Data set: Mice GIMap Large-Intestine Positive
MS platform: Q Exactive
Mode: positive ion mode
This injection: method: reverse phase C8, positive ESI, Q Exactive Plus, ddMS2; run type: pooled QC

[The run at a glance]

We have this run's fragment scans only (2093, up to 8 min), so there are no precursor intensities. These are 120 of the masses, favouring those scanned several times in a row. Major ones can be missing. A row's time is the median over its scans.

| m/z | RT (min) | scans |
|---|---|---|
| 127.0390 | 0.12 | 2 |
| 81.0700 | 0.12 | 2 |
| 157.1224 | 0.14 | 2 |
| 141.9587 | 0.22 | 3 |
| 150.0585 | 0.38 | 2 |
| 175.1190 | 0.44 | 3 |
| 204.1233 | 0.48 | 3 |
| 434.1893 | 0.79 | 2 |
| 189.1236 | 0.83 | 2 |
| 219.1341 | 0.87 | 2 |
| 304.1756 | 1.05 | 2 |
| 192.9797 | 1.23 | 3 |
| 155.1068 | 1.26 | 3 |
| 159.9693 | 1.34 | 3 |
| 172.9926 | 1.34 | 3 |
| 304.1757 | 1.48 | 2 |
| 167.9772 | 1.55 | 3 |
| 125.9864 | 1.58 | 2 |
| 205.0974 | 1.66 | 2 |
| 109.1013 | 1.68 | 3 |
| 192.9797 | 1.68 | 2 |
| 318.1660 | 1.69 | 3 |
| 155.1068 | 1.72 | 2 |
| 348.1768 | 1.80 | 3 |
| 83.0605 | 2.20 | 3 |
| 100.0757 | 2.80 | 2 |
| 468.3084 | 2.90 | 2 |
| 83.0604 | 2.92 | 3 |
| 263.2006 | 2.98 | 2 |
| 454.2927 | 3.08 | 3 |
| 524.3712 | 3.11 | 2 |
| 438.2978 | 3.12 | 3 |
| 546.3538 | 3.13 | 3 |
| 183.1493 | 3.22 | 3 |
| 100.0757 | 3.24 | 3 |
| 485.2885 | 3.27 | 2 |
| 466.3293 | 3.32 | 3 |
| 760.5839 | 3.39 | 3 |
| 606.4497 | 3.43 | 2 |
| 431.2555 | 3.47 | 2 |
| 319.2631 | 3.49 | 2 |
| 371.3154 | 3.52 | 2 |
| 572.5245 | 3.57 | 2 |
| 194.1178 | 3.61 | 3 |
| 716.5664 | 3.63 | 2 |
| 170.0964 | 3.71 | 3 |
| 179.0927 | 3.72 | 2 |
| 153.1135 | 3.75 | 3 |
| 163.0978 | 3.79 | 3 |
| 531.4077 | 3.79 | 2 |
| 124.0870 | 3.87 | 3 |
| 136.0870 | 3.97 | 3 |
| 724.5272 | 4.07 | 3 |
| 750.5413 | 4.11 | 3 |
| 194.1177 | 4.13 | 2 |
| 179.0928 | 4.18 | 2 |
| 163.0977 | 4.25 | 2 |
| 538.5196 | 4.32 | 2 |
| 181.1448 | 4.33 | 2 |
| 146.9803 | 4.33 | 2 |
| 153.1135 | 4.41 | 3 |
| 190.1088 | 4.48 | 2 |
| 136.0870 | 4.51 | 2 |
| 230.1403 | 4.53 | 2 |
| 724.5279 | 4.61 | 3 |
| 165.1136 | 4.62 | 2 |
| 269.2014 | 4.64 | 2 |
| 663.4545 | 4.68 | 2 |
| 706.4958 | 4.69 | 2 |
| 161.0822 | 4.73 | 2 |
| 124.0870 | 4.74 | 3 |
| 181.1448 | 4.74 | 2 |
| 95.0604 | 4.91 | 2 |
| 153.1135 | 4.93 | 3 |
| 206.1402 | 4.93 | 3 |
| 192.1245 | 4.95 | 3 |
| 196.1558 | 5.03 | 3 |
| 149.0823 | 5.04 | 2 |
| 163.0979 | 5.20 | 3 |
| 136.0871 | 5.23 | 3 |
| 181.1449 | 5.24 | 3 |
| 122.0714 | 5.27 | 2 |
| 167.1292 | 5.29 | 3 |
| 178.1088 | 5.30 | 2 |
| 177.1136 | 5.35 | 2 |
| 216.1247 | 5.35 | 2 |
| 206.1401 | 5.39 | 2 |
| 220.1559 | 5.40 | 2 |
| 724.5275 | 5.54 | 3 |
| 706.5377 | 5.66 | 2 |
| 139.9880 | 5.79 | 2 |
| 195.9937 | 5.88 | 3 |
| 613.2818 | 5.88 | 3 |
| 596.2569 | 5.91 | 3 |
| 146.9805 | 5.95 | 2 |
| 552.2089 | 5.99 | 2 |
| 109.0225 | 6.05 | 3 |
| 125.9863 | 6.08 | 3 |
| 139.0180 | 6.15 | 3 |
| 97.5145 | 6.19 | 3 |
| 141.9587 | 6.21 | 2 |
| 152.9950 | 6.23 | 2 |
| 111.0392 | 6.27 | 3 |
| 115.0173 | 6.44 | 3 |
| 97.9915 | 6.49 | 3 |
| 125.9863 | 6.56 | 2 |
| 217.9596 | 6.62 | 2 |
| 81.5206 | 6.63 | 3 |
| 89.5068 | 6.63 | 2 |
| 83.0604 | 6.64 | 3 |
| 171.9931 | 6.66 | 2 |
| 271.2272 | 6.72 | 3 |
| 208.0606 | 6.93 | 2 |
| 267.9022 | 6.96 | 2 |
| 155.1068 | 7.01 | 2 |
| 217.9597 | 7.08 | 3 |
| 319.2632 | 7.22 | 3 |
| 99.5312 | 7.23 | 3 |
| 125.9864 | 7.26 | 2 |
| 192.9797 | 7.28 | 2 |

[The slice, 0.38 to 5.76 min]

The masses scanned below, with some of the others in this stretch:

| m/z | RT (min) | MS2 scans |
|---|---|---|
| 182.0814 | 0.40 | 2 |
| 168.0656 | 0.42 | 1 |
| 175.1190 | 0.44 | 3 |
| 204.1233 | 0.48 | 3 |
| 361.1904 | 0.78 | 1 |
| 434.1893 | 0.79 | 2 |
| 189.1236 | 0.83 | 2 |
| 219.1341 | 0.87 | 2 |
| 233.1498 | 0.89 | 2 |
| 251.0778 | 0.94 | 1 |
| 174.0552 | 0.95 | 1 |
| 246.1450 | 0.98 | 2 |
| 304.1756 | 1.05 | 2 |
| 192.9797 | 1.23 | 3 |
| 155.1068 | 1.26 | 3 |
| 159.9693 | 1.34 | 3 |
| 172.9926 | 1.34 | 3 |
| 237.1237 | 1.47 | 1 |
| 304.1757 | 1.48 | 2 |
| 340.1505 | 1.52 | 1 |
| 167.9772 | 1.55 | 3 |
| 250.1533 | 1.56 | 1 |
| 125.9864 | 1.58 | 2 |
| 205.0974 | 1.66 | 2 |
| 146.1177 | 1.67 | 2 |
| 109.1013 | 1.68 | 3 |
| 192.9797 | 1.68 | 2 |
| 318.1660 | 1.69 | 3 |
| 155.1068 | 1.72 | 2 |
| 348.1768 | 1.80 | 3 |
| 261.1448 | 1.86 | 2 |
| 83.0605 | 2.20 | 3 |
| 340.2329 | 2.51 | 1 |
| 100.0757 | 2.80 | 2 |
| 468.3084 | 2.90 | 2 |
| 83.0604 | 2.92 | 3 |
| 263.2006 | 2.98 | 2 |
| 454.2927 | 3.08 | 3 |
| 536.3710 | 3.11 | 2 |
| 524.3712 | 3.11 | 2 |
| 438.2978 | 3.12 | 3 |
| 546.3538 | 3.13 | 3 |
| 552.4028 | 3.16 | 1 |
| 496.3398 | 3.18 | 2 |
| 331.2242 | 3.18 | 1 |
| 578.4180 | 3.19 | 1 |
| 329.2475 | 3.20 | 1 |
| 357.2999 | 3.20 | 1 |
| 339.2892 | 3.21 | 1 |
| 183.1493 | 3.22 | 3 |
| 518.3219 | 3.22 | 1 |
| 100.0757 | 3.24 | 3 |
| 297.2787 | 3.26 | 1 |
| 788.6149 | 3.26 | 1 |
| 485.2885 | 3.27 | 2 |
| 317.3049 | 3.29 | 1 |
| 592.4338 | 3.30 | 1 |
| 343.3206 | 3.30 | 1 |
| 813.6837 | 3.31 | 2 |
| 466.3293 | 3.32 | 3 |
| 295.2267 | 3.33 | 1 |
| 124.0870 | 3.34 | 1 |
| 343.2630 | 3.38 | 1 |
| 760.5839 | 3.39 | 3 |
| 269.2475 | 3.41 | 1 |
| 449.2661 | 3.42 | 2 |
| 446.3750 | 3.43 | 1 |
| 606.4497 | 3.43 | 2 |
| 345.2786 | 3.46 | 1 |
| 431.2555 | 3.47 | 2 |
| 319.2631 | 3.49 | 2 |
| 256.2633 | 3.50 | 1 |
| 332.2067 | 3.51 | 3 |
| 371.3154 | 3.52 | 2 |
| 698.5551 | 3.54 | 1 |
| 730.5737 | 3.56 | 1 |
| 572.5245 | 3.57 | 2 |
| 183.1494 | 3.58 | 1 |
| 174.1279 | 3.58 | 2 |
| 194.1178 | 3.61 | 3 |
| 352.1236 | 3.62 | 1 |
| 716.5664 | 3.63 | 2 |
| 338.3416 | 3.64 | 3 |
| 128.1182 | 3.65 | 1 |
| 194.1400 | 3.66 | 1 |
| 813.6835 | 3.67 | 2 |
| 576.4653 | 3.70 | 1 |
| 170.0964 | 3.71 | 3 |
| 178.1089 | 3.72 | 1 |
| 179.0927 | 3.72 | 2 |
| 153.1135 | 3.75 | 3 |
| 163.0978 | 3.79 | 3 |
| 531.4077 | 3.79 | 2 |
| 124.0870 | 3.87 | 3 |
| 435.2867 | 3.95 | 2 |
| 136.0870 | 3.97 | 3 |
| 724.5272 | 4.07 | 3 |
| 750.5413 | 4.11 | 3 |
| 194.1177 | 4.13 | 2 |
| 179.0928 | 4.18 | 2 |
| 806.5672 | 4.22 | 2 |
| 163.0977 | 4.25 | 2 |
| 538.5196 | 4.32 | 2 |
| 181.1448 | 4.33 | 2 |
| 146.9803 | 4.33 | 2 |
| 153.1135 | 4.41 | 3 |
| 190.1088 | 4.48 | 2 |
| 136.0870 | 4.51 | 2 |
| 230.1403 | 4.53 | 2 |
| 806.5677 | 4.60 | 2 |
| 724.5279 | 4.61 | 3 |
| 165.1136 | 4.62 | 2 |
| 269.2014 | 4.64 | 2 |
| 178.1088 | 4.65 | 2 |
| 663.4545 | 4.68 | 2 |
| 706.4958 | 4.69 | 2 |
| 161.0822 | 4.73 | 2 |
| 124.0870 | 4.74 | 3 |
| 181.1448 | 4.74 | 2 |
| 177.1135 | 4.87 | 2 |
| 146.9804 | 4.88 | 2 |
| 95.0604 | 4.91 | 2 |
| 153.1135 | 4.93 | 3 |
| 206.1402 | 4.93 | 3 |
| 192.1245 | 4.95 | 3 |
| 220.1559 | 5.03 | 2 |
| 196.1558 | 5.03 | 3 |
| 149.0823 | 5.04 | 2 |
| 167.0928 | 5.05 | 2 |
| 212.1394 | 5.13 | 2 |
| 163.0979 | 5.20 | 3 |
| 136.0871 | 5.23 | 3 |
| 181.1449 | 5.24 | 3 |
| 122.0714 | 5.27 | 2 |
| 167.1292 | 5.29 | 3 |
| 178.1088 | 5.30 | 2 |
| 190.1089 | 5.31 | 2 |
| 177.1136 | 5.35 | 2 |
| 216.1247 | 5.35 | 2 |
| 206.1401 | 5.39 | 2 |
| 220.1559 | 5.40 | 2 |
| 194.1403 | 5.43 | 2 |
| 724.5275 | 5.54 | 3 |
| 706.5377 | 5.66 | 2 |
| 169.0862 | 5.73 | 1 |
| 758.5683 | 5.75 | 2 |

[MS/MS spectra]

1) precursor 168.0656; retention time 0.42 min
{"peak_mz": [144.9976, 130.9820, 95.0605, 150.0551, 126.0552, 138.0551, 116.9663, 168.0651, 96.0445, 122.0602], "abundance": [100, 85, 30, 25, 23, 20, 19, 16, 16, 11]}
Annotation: Ion formula probably C8H10NO3+. Much of the strong signal is not assigned to this ion.

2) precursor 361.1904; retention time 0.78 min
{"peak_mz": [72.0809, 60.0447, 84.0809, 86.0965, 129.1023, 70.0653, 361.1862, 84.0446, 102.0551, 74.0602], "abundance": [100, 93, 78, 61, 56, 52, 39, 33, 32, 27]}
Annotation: Formula candidates: C15H29N4O4S+ 0.52. Top candidate: [M+H]+ of C15H28N4O4S. Assuming C15H29N4O4S+: peaks explained: 129.1023 C6H13N2O+, 102.0551 C4H8NO2+, 86.0965 C5H12N+, 84.0809 C5H10N+, 84.0446 C4H6NO+, 74.0602 C3H8NO+, 72.0809 C4H10N+, 70.0653 C4H8N+, 60.0447 C2H6NO+.

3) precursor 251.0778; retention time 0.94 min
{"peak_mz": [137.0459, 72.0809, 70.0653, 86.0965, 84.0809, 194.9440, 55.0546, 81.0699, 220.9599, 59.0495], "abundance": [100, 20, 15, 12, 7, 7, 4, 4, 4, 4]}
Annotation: Composition C10H11N4O4+; not identified further.
Fragment ions:
  137.0459: C5H5N4O+
  81.0699: C6H9+
  70.0653: C4H8N+
  59.0495: C3H7O+
  55.0546: C4H7+

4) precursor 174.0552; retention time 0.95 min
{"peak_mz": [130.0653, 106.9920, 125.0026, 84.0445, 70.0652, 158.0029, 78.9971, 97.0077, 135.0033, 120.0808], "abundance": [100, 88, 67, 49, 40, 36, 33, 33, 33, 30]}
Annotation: Composition C10H8NO2+; not identified further. This scan alone may not settle the call. Much of the strong signal is not assigned to this ion.

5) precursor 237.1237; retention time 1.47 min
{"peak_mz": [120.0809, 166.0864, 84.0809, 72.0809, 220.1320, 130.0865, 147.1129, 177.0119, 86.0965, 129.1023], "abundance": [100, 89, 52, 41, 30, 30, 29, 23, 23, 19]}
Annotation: [M+H]+ of C12H16N2O3; a weak lead is Ala-phe, CC(N)C(=O)NC(Cc1ccccc1)C(=O)O or something close to it. Likely class: Carboxylic acids and derivatives.
Fragment ions:
  166.0864: C9H12NO2+
  130.0865: C6H12NO2+
  129.1023: C6H13N2O+
  120.0809: C8H10N+
  86.0965: C5H12N+
  84.0809: C5H10N+
  72.0809: C4H10N+

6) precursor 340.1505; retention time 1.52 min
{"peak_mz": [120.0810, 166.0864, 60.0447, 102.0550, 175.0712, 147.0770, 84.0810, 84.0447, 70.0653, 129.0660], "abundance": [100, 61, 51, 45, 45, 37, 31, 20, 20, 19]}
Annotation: [M+H]+ of C15H21N3O6; a weak lead is Ser-Ser-Phe, NC(CO)C(=O)NC(CO)C(=O)NC(Cc1ccccc1)C(=O)O or something close to it. Likely class: Polypeptides.
Fragment ions:
  175.0712: C6H11N2O4+
  166.0864: C9H12NO2+
  147.0770: C5H11N2O3+
  129.0660: C5H9N2O2+
  120.0810: C8H10N+
  102.0550: C4H8NO2+
  84.0810: C5H10N+
  84.0447: C4H6NO+
  70.0653: C4H8N+
  60.0447: C2H6NO+

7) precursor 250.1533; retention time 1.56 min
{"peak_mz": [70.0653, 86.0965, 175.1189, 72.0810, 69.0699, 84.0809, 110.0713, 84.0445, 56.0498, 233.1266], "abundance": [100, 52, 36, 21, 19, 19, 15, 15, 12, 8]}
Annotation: Low-mass fragments fit 110.0713 C5H8N3+, 86.0965 C5H12N+, 84.0809 C5H10N+, 84.0445 C4H6NO+, 72.0810 C4H10N+, 70.0653 C4H8N+, 69.0699 C5H9+, 56.0498 C3H6N+. Often a marker: 110.0713 (histidine immonium), 86.0965 (leucine or isoleucine immonium), 84.0809 (lysine or pipecolate immonium); isomers are possible.

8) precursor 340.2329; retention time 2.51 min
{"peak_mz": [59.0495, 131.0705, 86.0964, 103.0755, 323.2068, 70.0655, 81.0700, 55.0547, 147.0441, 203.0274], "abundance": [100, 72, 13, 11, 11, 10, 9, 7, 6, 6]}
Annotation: Likely formula C15H30O7 ([M+NH4]+, ion C15H34NO7+).
Fragment ions:
  323.2068: C15H31O7+
  147.0441: C9H7O2+
  131.0705: C6H11O3+
  103.0755: C5H11O2+
  81.0700: C6H9+
  59.0495: C3H7O+
  55.0547: C4H7+

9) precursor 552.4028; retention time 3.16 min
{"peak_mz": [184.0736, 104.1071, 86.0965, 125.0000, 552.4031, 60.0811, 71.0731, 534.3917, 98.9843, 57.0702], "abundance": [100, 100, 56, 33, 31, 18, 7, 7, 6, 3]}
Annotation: Lipid: LPC 20:0 (C28H58NO7P, [M+H]+).
Fragment ions:
  552.4031: precursor
  534.3917: C28H57NO6P+
  184.0736: C5H15NO4P+
  125.0000: C2H6O4P+
  104.1071: C5H14NO+
  98.9843: H4O4P+
  86.0965: C5H12N+
  60.0811: C3H10N+

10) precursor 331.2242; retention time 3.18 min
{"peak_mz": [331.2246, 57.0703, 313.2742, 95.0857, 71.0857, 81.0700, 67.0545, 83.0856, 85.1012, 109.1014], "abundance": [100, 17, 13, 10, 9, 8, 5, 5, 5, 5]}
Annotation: Ion formula probably C19H32NaO3+.
Fragment ions:
  331.2246: precursor
  109.1014: C8H13+
  95.0857: C7H11+
  85.1012: C6H13+
  83.0856: C6H11+
  81.0700: C6H9+
  71.0857: C5H11+
  67.0545: C5H7+
  57.0703: C4H9+

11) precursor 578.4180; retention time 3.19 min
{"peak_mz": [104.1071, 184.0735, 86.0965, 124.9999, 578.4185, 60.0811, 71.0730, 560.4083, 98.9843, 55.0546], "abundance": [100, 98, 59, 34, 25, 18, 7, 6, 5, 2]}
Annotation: Level 3: LPC 22:1 | C30H60NO7P | [M+H]+.
Fragment ions:
  578.4185: precursor
  560.4083: C30H59NO6P+
  184.0735: C5H15NO4P+
  124.9999: C2H6O4P+
  104.1071: C5H14NO+
  98.9843: H4O4P+
  86.0965: C5H12N+
  60.0811: C3H10N+

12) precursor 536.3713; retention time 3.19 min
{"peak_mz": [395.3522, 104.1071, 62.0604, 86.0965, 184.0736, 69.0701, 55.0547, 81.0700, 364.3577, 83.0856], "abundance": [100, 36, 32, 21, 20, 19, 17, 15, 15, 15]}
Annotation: Composition C27H55NO7P+; not identified further.
Fragment ions:
  395.3522: C25H47O3+
  364.3577: C24H46NO+
  184.0736: C5H15NO4P+
  104.1071: C5H14NO+
  86.0965: C5H12N+
  83.0856: C6H11+
  81.0700: C6H9+
  69.0701: C5H9+
  62.0604: C2H8NO+
  55.0547: C4H7+

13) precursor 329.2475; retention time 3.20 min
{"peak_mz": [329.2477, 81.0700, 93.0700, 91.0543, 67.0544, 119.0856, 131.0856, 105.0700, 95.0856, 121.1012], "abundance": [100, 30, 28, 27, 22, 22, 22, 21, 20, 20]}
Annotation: Composition C22H33O2+; not identified further. Likely class: Fatty Acyls.
Fragment ions:
  329.2477: precursor
  131.0856: C10H11+
  121.1012: C9H13+
  119.0856: C9H11+
  105.0700: C8H9+
  95.0856: C7H11+
  93.0700: C7H9+
  91.0543: C7H7+
  81.0700: C6H9+
  67.0544: C5H7+

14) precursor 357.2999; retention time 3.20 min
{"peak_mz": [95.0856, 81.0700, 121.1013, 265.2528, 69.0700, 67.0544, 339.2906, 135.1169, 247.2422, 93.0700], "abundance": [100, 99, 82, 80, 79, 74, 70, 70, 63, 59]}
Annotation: Lipid MG 18:1 (C21H40O4, [M+H]+); chains and positions are not fixed.
Fragment ions:
  339.2906: C21H39O3+
  265.2528: C18H33O+
  247.2422: C18H31+
  135.1169: C10H15+
  121.1013: C9H13+
  95.0856: C7H11+
  93.0700: C7H9+
  81.0700: C6H9+
  69.0700: C5H9+
  67.0544: C5H7+

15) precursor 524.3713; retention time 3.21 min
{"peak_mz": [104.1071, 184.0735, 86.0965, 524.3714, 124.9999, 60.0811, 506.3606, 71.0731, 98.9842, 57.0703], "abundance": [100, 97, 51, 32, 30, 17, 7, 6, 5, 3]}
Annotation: lysophosphatidylcholine; LPC 18:0; C26H54NO7P; [M+H]+. The spectrum gives chain length, not branching or attachment site.
Fragment ions:
  524.3714: precursor
  506.3606: C26H53NO6P+
  184.0735: C5H15NO4P+
  124.9999: C2H6O4P+
  104.1071: C5H14NO+
  98.9842: H4O4P+
  86.0965: C5H12N+
  60.0811: C3H10N+

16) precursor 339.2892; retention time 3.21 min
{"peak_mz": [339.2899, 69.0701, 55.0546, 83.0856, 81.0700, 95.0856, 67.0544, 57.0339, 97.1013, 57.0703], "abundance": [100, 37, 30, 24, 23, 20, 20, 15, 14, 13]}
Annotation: Appears at about the same time as scan 14, and the two masses fit one molecule, C21H40O4, as [M+H]+ there and [M+H-H2O]+ here. So this ion is probably C21H39O3+.
Fragment ions:
  339.2899: precursor
  97.1013: C7H13+
  95.0856: C7H11+
  83.0856: C6H11+
  81.0700: C6H9+
  69.0701: C5H9+
  67.0544: C5H7+
  57.0703: C4H9+
  57.0339: C3H5O+
  55.0546: C4H7+

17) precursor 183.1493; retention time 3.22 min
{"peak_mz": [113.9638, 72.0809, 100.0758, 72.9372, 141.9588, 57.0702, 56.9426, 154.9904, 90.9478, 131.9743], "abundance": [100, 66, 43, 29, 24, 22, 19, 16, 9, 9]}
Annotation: Likely inorganic or metal-containing ion.

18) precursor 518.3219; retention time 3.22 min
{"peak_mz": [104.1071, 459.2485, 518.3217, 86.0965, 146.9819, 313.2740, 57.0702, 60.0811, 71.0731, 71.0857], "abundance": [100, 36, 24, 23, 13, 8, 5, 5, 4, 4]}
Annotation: LPC 16:0, C24H50NO7P, [M+Na]+ (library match).
Fragment ions:
  518.3217: precursor
  459.2485: C21H41NaO7P+
  313.2740: C19H37O3+
  146.9819: C2H5NaO4P+
  104.1071: C5H14NO+
  86.0965: C5H12N+
  71.0857: C5H11+
  60.0811: C3H10N+
  57.0702: C4H9+

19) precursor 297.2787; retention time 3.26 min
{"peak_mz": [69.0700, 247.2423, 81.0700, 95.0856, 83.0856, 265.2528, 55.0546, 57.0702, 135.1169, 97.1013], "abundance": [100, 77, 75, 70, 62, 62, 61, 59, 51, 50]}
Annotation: Tentatively the lipid FA 18:1 methyl ester (C19H36O2, [M+H]+).
Fragment ions:
  265.2528: C18H33O+
  247.2423: C18H31+
  135.1169: C10H15+
  97.1013: C7H13+
  95.0856: C7H11+
  83.0856: C6H11+
  81.0700: C6H9+
  69.0700: C5H9+
  57.0702: C4H9+
  55.0546: C4H7+

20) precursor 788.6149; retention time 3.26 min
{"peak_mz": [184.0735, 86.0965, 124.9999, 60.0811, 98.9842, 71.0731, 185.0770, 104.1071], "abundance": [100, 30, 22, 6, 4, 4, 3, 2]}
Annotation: Lipid: PC 36:1 (C44H86NO8P, [M+H]+).
Fragment ions:
  184.0735: C5H15NO4P+
  124.9999: C2H6O4P+
  98.9842: H4O4P+
  86.0965: C5H12N+
  60.0811: C3H10N+

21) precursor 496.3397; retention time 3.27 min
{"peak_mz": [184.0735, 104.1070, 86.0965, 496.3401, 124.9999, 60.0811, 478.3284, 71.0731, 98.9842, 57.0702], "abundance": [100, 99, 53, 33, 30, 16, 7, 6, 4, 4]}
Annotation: Fragments are those of a lysophosphatidylcholine. Mass fits LPC 16:0, C24H50NO7P, as [M+H]+.
Fragment ions:
  496.3401: precursor
  478.3284: C24H49NO6P+
  184.0735: C5H15NO4P+
  124.9999: C2H6O4P+
  104.1070: C5H14NO+
  98.9842: H4O4P+
  86.0965: C5H12N+
  60.0811: C3H10N+

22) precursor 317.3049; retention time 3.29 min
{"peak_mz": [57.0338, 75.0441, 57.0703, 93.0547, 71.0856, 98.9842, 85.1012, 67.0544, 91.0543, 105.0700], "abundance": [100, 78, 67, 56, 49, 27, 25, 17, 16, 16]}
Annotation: Tentatively the lipid MG O-16:0 (C19H40O3, [M+H]+).
Fragment ions:
  93.0547: C3H9O3+
  85.1012: C6H13+
  75.0441: C3H7O2+
  71.0856: C5H11+
  67.0544: C5H7+
  57.0703: C4H9+
  57.0338: C3H5O+

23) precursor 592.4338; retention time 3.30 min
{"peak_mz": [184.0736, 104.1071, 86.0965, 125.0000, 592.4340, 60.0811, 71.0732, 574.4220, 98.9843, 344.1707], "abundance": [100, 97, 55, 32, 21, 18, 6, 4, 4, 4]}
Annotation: Fragments are those of a lysophosphatidylcholine. Mass fits LPC 23:1, C31H62NO7P, as [M+H]+.
Fragment ions:
  592.4340: precursor
  574.4220: C31H61NO6P+
  184.0736: C5H15NO4P+
  125.0000: C2H6O4P+
  104.1071: C5H14NO+
  98.9843: H4O4P+
  86.0965: C5H12N+
  60.0811: C3H10N+

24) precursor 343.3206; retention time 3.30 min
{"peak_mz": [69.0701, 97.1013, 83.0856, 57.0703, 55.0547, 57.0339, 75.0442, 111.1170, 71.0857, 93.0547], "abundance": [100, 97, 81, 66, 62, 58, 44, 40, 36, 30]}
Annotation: Probably MG O-18:1, C21H42O3, as [M+H]+.
Fragment ions:
  111.1170: C8H15+
  97.1013: C7H13+
  93.0547: C3H9O3+
  83.0856: C6H11+
  75.0442: C3H7O2+
  71.0857: C5H11+
  69.0701: C5H9+
  57.0703: C4H9+
  57.0339: C3H5O+
  55.0547: C4H7+

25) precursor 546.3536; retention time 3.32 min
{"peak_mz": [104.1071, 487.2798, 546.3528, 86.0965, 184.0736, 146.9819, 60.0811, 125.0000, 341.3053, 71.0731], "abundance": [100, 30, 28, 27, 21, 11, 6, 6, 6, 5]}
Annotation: Comes out with scan 15, and the two masses fit one molecule, C26H54NO7P, as [M+H]+ there and [M+Na]+ here. That would make the ion C26H54NNaO7P+.
Fragment ions:
  546.3528: precursor
  487.2798: C23H45NaO7P+
  341.3053: C21H41O3+
  146.9819: C2H5NaO4P+
  104.1071: C5H14NO+
  86.0965: C5H12N+
  60.0811: C3H10N+

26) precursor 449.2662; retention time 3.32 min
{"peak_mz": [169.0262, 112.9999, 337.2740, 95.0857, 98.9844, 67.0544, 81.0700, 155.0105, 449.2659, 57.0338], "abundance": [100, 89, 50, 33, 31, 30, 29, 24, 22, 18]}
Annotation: [M+H]+ of C22H41O7P; a weak lead is CCCCCC=CCC=CCCCCCCCC(=O)OCC(O)COP(=O)(O)OC or something close to it.
Fragment ions:
  449.2659: precursor
  337.2740: C21H37O3+
  169.0262: C4H10O5P+
  155.0105: C3H8O5P+
  112.9999: CH6O4P+
  98.9844: H4O4P+
  95.0857: C7H11+
  81.0700: C6H9+
  67.0544: C5H7+
  57.0338: C3H5O+

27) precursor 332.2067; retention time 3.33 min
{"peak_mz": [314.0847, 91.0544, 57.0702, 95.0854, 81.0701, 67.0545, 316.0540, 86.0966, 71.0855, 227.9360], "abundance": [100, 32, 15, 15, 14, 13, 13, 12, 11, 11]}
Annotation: Ion formula probably C16H30NO6+. This scan alone may not settle the call.

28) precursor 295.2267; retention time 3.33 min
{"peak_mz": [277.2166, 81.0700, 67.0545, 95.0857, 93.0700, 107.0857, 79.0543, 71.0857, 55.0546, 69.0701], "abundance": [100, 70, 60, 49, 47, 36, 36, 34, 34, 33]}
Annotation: Composition C18H31O3+; not identified further.
Fragment ions:
  277.2166: C18H29O2+
  107.0857: C8H11+
  95.0857: C7H11+
  93.0700: C7H9+
  81.0700: C6H9+
  79.0543: C6H7+
  71.0857: C5H11+
  69.0701: C5H9+
  67.0545: C5H7+
  55.0546: C4H7+

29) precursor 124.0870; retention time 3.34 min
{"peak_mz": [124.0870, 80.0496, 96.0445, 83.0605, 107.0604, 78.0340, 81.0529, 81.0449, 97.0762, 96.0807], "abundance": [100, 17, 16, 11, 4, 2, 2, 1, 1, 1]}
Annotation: Composition C6H10N3+; not identified further.
Fragment ions:
  124.0870: precursor
  107.0604: C6H7N2+
  97.0762: C5H9N2+
  83.0605: C4H7N2+
  81.0449: C4H5N2+
  80.0496: C5H6N+
  78.0340: C5H4N+

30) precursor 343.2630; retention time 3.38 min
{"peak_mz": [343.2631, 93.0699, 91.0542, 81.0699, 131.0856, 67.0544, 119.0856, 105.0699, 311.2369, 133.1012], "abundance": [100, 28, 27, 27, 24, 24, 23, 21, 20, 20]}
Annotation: Composition C23H35O2+; not identified further. Likely class: Fatty Acyls.
Fragment ions:
  343.2631: precursor
  311.2369: C22H31O+
  133.1012: C10H13+
  131.0856: C10H11+
  119.0856: C9H11+
  105.0699: C8H9+
  93.0699: C7H9+
  91.0542: C7H7+
  81.0699: C6H9+
  67.0544: C5H7+

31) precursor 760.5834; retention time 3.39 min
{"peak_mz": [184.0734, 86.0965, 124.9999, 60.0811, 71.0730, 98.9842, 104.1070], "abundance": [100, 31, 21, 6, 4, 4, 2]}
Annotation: [M+H]+ of PC 34:1, C42H82NO8P (rule-based lipid annotation). Sum composition; the individual chains are not resolved.
Fragment ions:
  184.0734: C5H15NO4P+
  124.9999: C2H6O4P+
  86.0965: C5H12N+
  60.0811: C3H10N+

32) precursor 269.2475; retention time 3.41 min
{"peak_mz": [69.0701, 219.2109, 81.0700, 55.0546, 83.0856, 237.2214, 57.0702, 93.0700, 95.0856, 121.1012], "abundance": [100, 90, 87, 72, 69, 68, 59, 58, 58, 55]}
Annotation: Composition C17H33O2+; not identified further. Likely class: Fatty Acyls.
Ranked candidates for C17H34O3 [M+H-H2O]+:
  methyl 7-hydroxyhexadecanoate, CCCCCCCCCC(O)CCCCCC(=O)OC (0.07)
  methyl 10-hydroxyhexadecanoate, CCCCCCC(O)CCCCCCCCC(=O)OC (0.07)
  methyl 8-hydroxyhexadecanoate, CCCCCCCCC(O)CCCCCCC(=O)OC (0.06)
  methyl 6-hydroxyhexadecanoate, CCCCCCCCCCC(O)CCCCC(=O)OC (0.05)
  methyl 9-hydroxyhexadecanoate, CCCCCCCC(O)CCCCCCCC(=O)OC (0.03)
  none of these (0.72)
Fragment ions:
  237.2214: C16H29O+
  219.2109: C16H27+
  121.1012: C9H13+
  95.0856: C7H11+
  93.0700: C7H9+
  83.0856: C6H11+
  81.0700: C6H9+
  69.0701: C5H9+
  57.0702: C4H9+
  55.0546: C4H7+

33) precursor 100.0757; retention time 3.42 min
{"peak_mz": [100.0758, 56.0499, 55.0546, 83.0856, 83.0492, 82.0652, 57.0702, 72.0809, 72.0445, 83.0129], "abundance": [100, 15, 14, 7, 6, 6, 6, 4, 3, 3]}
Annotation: Composition C5H10NO+; not identified further.
Fragment ions:
  100.0758: precursor
  83.0492: C5H7O+
  82.0652: C5H8N+
  72.0809: C4H10N+
  72.0445: C3H6NO+
  57.0702: C4H9+
  56.0499: C3H6N+
  55.0546: C4H7+

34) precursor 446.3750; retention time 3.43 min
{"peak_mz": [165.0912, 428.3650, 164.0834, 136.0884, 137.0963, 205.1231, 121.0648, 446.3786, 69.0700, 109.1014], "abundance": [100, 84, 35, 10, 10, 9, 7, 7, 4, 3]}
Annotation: Losses from the precursor: H2O to 428.3650. Formula candidates: C27H48N3O2+ 0.85. Top candidate: [M+H]+ of C27H47N3O2. Assuming C27H48N3O2+: fragments: 428.3650 C27H46N3O+, 205.1231 C13H17O2+, 165.0912 C10H13O2+, 137.0963 C9H13O+, 121.0648 C8H9O+.

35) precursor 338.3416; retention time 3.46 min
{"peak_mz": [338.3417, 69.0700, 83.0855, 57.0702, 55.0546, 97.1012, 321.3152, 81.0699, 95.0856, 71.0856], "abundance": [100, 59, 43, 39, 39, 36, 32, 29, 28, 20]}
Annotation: Lipid FA 22:1 amide (C22H43NO, [M+H]+), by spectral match. (fatty acid amide).
Fragment ions:
  338.3417: precursor
  321.3152: C22H41O+
  97.1012: C7H13+
  95.0856: C7H11+
  83.0855: C6H11+
  81.0699: C6H9+
  71.0856: C5H11+
  69.0700: C5H9+
  57.0702: C4H9+
  55.0546: C4H7+

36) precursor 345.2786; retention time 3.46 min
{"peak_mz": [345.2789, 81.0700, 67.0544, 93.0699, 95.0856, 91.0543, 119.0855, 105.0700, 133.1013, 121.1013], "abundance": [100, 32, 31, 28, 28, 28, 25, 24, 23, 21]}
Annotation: Composition C23H37O2+; not identified further.
Fragment ions:
  345.2789: precursor
  133.1013: C10H13+
  121.1013: C9H13+
  119.0855: C9H11+
  105.0700: C8H9+
  95.0856: C7H11+
  93.0699: C7H9+
  91.0543: C7H7+
  81.0700: C6H9+
  67.0544: C5H7+

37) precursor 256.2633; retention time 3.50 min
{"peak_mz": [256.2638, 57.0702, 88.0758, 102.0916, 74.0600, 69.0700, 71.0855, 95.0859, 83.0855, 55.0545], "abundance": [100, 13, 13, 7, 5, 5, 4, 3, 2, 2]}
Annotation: Tentative: Palmitamide (C16H33NO, [M+H]+), CCCCCCCCCCCCCCCC(N)=O, or a close isomer. In shorthand, FA 16:0 amide. Branching and double-bond position are not determined by this spectrum.
Fragment ions:
  256.2638: precursor
  102.0916: C5H12NO+
  95.0859: C7H11+
  88.0758: C4H10NO+
  83.0855: C6H11+
  74.0600: C3H8NO+
  71.0855: C5H11+
  69.0700: C5H9+
  57.0702: C4H9+
  55.0545: C4H7+

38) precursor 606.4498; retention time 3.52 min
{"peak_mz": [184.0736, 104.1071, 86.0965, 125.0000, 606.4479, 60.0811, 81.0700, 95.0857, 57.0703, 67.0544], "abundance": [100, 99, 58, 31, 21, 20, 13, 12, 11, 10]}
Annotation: [M+H]+ of LPC 24:1, C32H64NO7P (rule-based lipid annotation). The chain is known only by its carbons and double bonds.
Fragment ions:
  606.4479: precursor
  184.0736: C5H15NO4P+
  125.0000: C2H6O4P+
  104.1071: C5H14NO+
  95.0857: C7H11+
  86.0965: C5H12N+
  81.0700: C6H9+
  67.0544: C5H7+
  60.0811: C3H10N+
  57.0703: C4H9+

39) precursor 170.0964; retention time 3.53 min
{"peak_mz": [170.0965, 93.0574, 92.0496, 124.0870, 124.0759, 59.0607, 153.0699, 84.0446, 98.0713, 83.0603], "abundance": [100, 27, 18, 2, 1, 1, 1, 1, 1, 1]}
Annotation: Composition C12H12N+; not identified further. Likely class: Benzene and substituted derivatives.
Fragment ions:
  170.0965: precursor
  153.0699: C12H9+
  93.0574: C6H7N+•
  92.0496: C6H6N+

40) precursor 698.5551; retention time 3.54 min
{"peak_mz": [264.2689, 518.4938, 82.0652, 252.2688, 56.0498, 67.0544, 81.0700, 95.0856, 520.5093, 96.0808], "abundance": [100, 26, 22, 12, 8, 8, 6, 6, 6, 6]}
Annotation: HexCer 18:1;O2/16:1, C40H75NO8, [M+H]+; hexosylceramide by its class-specific fragments.
Fragment ions:
  520.5093: C34H66NO2+
  518.4938: C34H64NO2+
  264.2689: C18H34N+
  252.2688: C17H34N+
  96.0808: C6H10N+
  95.0856: C7H11+
  82.0652: C5H8N+
  81.0700: C6H9+
  67.0544: C5H7+
  56.0498: C3H6N+

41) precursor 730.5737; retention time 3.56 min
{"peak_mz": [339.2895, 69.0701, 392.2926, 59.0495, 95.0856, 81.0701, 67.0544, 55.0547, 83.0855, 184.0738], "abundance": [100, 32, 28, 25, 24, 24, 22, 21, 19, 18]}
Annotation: Composition C41H81NO7P+; not identified further. Likely class: Glycerophospholipids.
Fragment ions:
  392.2926: C20H43NO4P+
  339.2895: C21H39O3+
  184.0738: C5H15NO4P+
  95.0856: C7H11+
  83.0855: C6H11+
  81.0701: C6H9+
  69.0701: C5H9+
  67.0544: C5H7+
  59.0495: C3H7O+
  55.0547: C4H7+

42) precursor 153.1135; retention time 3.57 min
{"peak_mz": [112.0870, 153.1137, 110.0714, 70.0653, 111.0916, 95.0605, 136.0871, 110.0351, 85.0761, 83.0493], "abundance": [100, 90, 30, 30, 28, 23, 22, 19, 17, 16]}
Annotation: Composition C7H13N4+; not identified further.
Fragment ions:
  153.1137: precursor
  136.0871: C7H10N3+
  112.0870: C5H10N3+
  111.0916: C6H11N2+
  110.0714: C5H8N3+
  95.0605: C5H7N2+
  85.0761: C4H9N2+
  70.0653: C4H8N+

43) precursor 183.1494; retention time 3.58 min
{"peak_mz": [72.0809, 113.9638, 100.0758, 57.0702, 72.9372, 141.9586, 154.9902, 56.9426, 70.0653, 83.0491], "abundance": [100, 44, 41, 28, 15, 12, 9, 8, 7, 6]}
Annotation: Composition C10H19N2O+; not identified further.
Fragment ions:
  100.0758: C5H10NO+
  83.0491: C5H7O+
  72.0809: C4H10N+
  70.0653: C4H8N+
  57.0702: C4H9+

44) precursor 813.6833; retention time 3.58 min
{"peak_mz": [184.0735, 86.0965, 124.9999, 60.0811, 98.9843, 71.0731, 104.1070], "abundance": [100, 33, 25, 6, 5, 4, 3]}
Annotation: [M+H]+ of SM 42:2;O2, C47H93N2O6P (rule-based lipid annotation).
Fragment ions:
  184.0735: C5H15NO4P+
  124.9999: C2H6O4P+
  98.9843: H4O4P+
  86.0965: C5H12N+
  60.0811: C3H10N+

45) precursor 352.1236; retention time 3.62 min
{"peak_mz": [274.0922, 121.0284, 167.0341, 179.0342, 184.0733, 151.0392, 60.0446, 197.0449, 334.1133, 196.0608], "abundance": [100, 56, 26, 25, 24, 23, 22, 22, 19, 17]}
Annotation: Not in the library, but it fragments like Aceneuramic acid (CC(=O)NC(C(O)CC(=O)C(=O)O)C(O)C(O)C(O)CO) offset by +42.0106 = +C2H2O. Formula C13H21NO10, [M+H]+. The link is tentative.
Fragment ions:
  334.1133: C13H20NO9+
  274.0922: C11H16NO7+
  179.0342: C9H7O4+
  167.0341: C8H7O4+
  151.0392: C8H7O3+
  121.0284: C7H5O2+
  60.0446: C2H6NO+

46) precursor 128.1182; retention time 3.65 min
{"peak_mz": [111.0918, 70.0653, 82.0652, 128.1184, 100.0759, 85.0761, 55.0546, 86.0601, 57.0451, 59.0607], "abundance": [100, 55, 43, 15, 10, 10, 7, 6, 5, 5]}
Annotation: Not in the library, but it fragments like 2-(Piperazin-1-yl)ethanamine (NCCN1CCNCC1) offset by -2.0157 = -H2. That gives C6H13N3 ([M+H]+). The link is tentative.
Fragment ions:
  128.1184: precursor
  111.0918: C6H11N2+
  85.0761: C4H9N2+
  82.0652: C5H8N+
  70.0653: C4H8N+

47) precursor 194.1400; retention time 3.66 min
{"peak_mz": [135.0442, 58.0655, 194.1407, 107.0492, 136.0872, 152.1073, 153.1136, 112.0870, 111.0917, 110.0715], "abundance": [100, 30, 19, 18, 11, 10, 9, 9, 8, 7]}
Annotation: Ion formula probably C9H16N5+.

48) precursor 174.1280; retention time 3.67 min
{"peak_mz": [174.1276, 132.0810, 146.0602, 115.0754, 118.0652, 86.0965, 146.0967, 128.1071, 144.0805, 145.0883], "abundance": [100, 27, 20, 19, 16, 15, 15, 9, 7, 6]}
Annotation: Composition C12H16N+; not identified further.
Fragment ions:
  174.1276: precursor
  146.0967: C10H12N+
  145.0883: C10H11N+•
  144.0805: C10H10N+
  132.0810: C9H10N+
  118.0652: C8H8N+
  86.0965: C5H12N+

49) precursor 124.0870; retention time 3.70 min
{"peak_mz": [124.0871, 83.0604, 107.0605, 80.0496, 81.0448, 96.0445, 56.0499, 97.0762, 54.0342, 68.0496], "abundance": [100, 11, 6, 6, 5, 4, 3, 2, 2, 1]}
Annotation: Composition C6H10N3+; not identified further.
Fragment ions:
  124.0871: precursor
  107.0605: C6H7N2+
  97.0762: C5H9N2+
  83.0604: C4H7N2+
  81.0448: C4H5N2+
  80.0496: C5H6N+
  68.0496: C4H6N+
  56.0499: C3H6N+
  54.0342: C3H4N+

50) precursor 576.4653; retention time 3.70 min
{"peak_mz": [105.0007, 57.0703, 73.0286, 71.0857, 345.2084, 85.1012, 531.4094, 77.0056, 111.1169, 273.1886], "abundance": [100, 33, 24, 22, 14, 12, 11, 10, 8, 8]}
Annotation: Likely formula C32H62O5S ([M+NH4]+, ion C32H66NO5S+). Likely class: Carboxylic acids and derivatives.
Ranked candidates for C32H62O5S [M+NH4]+:
  CCCCCCCCCCCCCCOC(=O)CCS(=O)CCC(=O)OCCCCCCCCCCCC (in silico) (0.20)
  none of these (0.80)
Fragment ions:
  531.4094: C30H59O5S+
  273.1886: C15H29O2S+
  111.1169: C8H15+
  105.0007: C3H5O2S+
  85.1012: C6H13+
  77.0056: C2H5OS+
  73.0286: C3H5O2+
  71.0857: C5H11+
  57.0703: C4H9+

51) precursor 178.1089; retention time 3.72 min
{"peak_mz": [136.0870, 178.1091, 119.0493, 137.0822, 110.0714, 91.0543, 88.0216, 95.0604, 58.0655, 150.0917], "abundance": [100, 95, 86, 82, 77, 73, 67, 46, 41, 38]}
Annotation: Composition C8H12N5+; not identified further.
Fragment ions:
  178.1091: precursor
  137.0822: C6H9N4+
  136.0870: C7H10N3+
  110.0714: C5H8N3+
  95.0604: C5H7N2+
  58.0655: C3H8N+

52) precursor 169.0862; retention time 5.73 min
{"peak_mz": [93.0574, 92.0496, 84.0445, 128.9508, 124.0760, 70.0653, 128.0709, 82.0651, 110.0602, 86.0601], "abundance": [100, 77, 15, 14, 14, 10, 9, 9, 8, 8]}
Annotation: Ion formula probably C9H13O3+. The call may need more than this one scan. Much of the strong signal is not assigned to this ion.

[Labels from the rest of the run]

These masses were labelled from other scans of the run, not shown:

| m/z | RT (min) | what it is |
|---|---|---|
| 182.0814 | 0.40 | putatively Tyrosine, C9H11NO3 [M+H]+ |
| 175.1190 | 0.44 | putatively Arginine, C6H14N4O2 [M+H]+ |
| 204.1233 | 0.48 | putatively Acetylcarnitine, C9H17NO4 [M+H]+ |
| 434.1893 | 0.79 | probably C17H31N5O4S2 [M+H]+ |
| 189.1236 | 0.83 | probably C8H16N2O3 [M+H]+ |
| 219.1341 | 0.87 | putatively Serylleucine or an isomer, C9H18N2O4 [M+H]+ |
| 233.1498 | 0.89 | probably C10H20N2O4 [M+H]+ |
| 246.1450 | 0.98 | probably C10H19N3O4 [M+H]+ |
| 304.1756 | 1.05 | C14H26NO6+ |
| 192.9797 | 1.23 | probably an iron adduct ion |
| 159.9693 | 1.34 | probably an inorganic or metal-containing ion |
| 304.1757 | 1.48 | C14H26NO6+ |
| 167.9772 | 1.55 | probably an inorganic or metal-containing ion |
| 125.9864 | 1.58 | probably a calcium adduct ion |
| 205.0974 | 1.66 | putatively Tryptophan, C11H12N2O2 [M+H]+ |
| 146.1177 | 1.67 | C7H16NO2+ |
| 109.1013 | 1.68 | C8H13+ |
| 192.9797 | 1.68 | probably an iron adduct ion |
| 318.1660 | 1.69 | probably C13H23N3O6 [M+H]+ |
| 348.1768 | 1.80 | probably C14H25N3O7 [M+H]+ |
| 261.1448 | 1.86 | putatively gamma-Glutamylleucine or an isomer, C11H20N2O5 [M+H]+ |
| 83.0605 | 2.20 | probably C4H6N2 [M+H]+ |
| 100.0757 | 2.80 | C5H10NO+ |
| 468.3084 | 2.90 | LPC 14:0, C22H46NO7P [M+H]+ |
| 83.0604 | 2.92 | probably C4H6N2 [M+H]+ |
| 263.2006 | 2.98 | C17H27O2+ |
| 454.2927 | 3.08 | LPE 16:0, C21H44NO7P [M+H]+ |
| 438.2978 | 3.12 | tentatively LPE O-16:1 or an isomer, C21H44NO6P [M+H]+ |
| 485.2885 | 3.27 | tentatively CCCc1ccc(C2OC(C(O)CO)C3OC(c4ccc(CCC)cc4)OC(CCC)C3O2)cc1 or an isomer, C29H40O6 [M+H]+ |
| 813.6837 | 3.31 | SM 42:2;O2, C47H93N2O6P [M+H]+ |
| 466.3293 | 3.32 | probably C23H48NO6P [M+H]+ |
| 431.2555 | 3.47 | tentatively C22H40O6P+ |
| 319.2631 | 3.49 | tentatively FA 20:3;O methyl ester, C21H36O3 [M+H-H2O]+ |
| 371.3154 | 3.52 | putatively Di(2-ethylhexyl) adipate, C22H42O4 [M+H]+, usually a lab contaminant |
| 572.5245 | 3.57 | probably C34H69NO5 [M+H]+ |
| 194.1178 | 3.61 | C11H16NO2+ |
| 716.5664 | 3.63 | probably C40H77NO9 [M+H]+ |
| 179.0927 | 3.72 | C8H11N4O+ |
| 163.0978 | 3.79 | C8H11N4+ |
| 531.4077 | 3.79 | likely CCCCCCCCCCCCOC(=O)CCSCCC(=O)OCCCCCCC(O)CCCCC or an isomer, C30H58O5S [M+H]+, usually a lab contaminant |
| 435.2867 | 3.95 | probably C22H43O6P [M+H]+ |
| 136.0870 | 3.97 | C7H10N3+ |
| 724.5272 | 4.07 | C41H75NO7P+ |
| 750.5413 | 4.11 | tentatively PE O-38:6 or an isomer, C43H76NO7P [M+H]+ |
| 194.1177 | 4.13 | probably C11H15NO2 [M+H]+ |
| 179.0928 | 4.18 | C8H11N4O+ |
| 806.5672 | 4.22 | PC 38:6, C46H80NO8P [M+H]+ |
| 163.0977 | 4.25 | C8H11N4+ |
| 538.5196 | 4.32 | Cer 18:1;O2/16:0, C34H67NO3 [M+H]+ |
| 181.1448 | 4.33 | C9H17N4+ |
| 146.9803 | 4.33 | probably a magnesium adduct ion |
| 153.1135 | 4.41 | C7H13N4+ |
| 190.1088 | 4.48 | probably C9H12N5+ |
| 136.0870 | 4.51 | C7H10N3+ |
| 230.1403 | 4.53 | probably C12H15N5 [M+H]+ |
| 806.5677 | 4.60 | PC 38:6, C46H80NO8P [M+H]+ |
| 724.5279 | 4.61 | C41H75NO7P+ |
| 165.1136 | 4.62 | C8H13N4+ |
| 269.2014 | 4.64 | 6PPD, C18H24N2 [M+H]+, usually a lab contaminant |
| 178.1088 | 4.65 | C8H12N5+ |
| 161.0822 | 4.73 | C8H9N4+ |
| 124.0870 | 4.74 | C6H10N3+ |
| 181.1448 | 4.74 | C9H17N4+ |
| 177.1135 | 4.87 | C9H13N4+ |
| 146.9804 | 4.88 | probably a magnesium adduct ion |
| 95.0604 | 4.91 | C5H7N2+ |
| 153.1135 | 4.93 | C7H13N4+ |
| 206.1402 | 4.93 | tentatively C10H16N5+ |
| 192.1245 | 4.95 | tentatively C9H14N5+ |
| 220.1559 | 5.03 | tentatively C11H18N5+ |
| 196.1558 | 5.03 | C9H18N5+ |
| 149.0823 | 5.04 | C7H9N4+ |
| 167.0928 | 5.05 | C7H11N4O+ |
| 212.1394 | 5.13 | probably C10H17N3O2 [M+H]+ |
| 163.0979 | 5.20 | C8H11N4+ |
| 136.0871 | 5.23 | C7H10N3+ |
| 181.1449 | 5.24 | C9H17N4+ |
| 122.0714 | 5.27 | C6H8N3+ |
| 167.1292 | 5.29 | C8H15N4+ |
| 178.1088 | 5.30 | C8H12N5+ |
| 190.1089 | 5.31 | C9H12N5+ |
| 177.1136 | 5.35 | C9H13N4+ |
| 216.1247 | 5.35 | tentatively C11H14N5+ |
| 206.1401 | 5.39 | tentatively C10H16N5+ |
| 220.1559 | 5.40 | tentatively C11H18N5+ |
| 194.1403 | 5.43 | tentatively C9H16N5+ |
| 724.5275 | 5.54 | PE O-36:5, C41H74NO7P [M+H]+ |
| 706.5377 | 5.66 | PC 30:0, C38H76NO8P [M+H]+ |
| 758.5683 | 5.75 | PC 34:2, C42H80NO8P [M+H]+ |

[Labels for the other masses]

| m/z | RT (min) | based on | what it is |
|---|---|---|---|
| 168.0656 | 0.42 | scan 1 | tentatively C8H10NO3+ (the spectrum may be mixed) |
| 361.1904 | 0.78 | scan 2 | unassigned |
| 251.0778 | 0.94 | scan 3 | C10H11N4O4+ |
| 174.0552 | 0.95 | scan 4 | probably C10H8NO2+ (the spectrum may be mixed) |
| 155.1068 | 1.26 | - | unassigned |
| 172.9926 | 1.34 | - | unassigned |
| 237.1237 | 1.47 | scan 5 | tentatively Ala-phe or an isomer, C12H16N2O3 [M+H]+ |
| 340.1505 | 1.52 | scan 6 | tentatively Ser-Ser-Phe or an isomer, C15H21N3O6 [M+H]+ |
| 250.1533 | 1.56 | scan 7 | unassigned |
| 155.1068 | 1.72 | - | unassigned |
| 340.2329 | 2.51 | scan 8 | probably C15H30O7 [M+NH4]+ |
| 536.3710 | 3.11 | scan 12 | C27H55NO7P+ |
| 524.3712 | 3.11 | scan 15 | LPC 18:0, C26H54NO7P [M+H]+ |
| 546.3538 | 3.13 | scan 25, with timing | probably [M+Na]+ of the molecule that gives 524.3712 (LPC 18:0) |
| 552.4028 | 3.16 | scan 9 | LPC 20:0, C28H58NO7P [M+H]+ |
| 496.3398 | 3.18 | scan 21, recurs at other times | LPC 16:0, C24H50NO7P [M+H]+ (perhaps background, or a peak's tail) |
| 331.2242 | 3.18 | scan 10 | tentatively C19H32NaO3+ |
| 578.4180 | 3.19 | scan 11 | LPC 22:1, C30H60NO7P [M+H]+ |
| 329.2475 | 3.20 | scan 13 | C22H33O2+ |
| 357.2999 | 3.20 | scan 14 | MG 18:1, C21H40O4 [M+H]+ |
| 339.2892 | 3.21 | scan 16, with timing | probably [M+H-H2O]+ of the molecule that gives 357.2999 (MG 18:1) |
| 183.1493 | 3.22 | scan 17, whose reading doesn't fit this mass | unassigned |
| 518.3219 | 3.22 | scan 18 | putatively LPC 16:0, C24H50NO7P [M+Na]+ |
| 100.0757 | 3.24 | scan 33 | C5H10NO+ |
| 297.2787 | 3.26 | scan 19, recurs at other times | tentatively FA 18:1 methyl ester, C19H36O2 [M+H]+ (perhaps background, or a peak's tail) |
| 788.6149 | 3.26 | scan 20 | PC 36:1, C44H86NO8P [M+H]+ |
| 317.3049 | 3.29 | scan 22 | tentatively MG O-16:0, C19H40O3 [M+H]+ |
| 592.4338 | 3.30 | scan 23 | LPC 23:1, C31H62NO7P [M+H]+ |
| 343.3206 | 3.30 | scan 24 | likely MG O-18:1, C21H42O3 [M+H]+ |
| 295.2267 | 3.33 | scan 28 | C18H31O3+ |
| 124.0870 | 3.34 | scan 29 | C6H10N3+ |
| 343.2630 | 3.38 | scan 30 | C23H35O2+ |
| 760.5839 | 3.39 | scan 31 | PC 34:1, C42H82NO8P [M+H]+ |
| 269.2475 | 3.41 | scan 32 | C17H33O2+ |
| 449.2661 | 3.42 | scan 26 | tentatively CCCCCC=CCC=CCCCCCCCC(=O)OCC(O)COP(=O)(O)OC or an isomer, C22H41O7P [M+H]+ |
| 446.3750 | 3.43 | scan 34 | unassigned |
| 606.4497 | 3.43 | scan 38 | LPC 24:1, C32H64NO7P [M+H]+ |
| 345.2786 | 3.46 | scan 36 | C23H37O2+ |
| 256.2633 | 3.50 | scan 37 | tentatively Palmitamide or an isomer, C16H33NO [M+H]+, usually a lab contaminant |
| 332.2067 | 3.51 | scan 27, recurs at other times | tentatively C16H30NO6+ (perhaps background, or a peak's tail) |
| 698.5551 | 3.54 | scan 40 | HexCer 18:1;O2/16:1, C40H75NO8 [M+H]+ |
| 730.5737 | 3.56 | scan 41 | C41H81NO7P+ |
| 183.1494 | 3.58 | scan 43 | C10H19N2O+ |
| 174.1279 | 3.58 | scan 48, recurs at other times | C12H16N+ (perhaps background, or a peak's tail) |
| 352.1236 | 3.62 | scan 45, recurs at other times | probably C13H21NO10 [M+H]+ (perhaps background, or a peak's tail) |
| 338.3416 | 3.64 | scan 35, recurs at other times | putatively FA 22:1 amide, C22H43NO [M+H]+, usually a lab contaminant (perhaps background, or a peak's tail) |
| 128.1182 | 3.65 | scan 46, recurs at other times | probably C6H13N3 [M+H]+ (perhaps background, or a peak's tail) |
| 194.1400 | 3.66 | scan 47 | tentatively C9H16N5+ |
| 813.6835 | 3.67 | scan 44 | SM 42:2;O2, C47H93N2O6P [M+H]+ |
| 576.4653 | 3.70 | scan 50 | probably C32H62O5S [M+NH4]+ |
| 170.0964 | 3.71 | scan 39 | C12H12N+ |
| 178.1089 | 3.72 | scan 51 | C8H12N5+ |
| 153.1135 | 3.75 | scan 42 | C7H13N4+ |
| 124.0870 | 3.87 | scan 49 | C6H10N3+ |
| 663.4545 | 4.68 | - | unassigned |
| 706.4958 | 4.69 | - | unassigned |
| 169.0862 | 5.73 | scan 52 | tentatively C9H13O3+ (the spectrum may be mixed) |

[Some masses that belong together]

- At 3.11 min, 2 masses probably come from one molecule, LPC 18:0 (C26H54NO7P): 524.3712 [M+H]+ and 546.3538 [M+Na]+.
- At 3.20 min, 2 masses probably come from one molecule, MG 18:1 (C21H40O4): 357.2999 [M+H]+ and 339.2892 [M+H-H2O]+.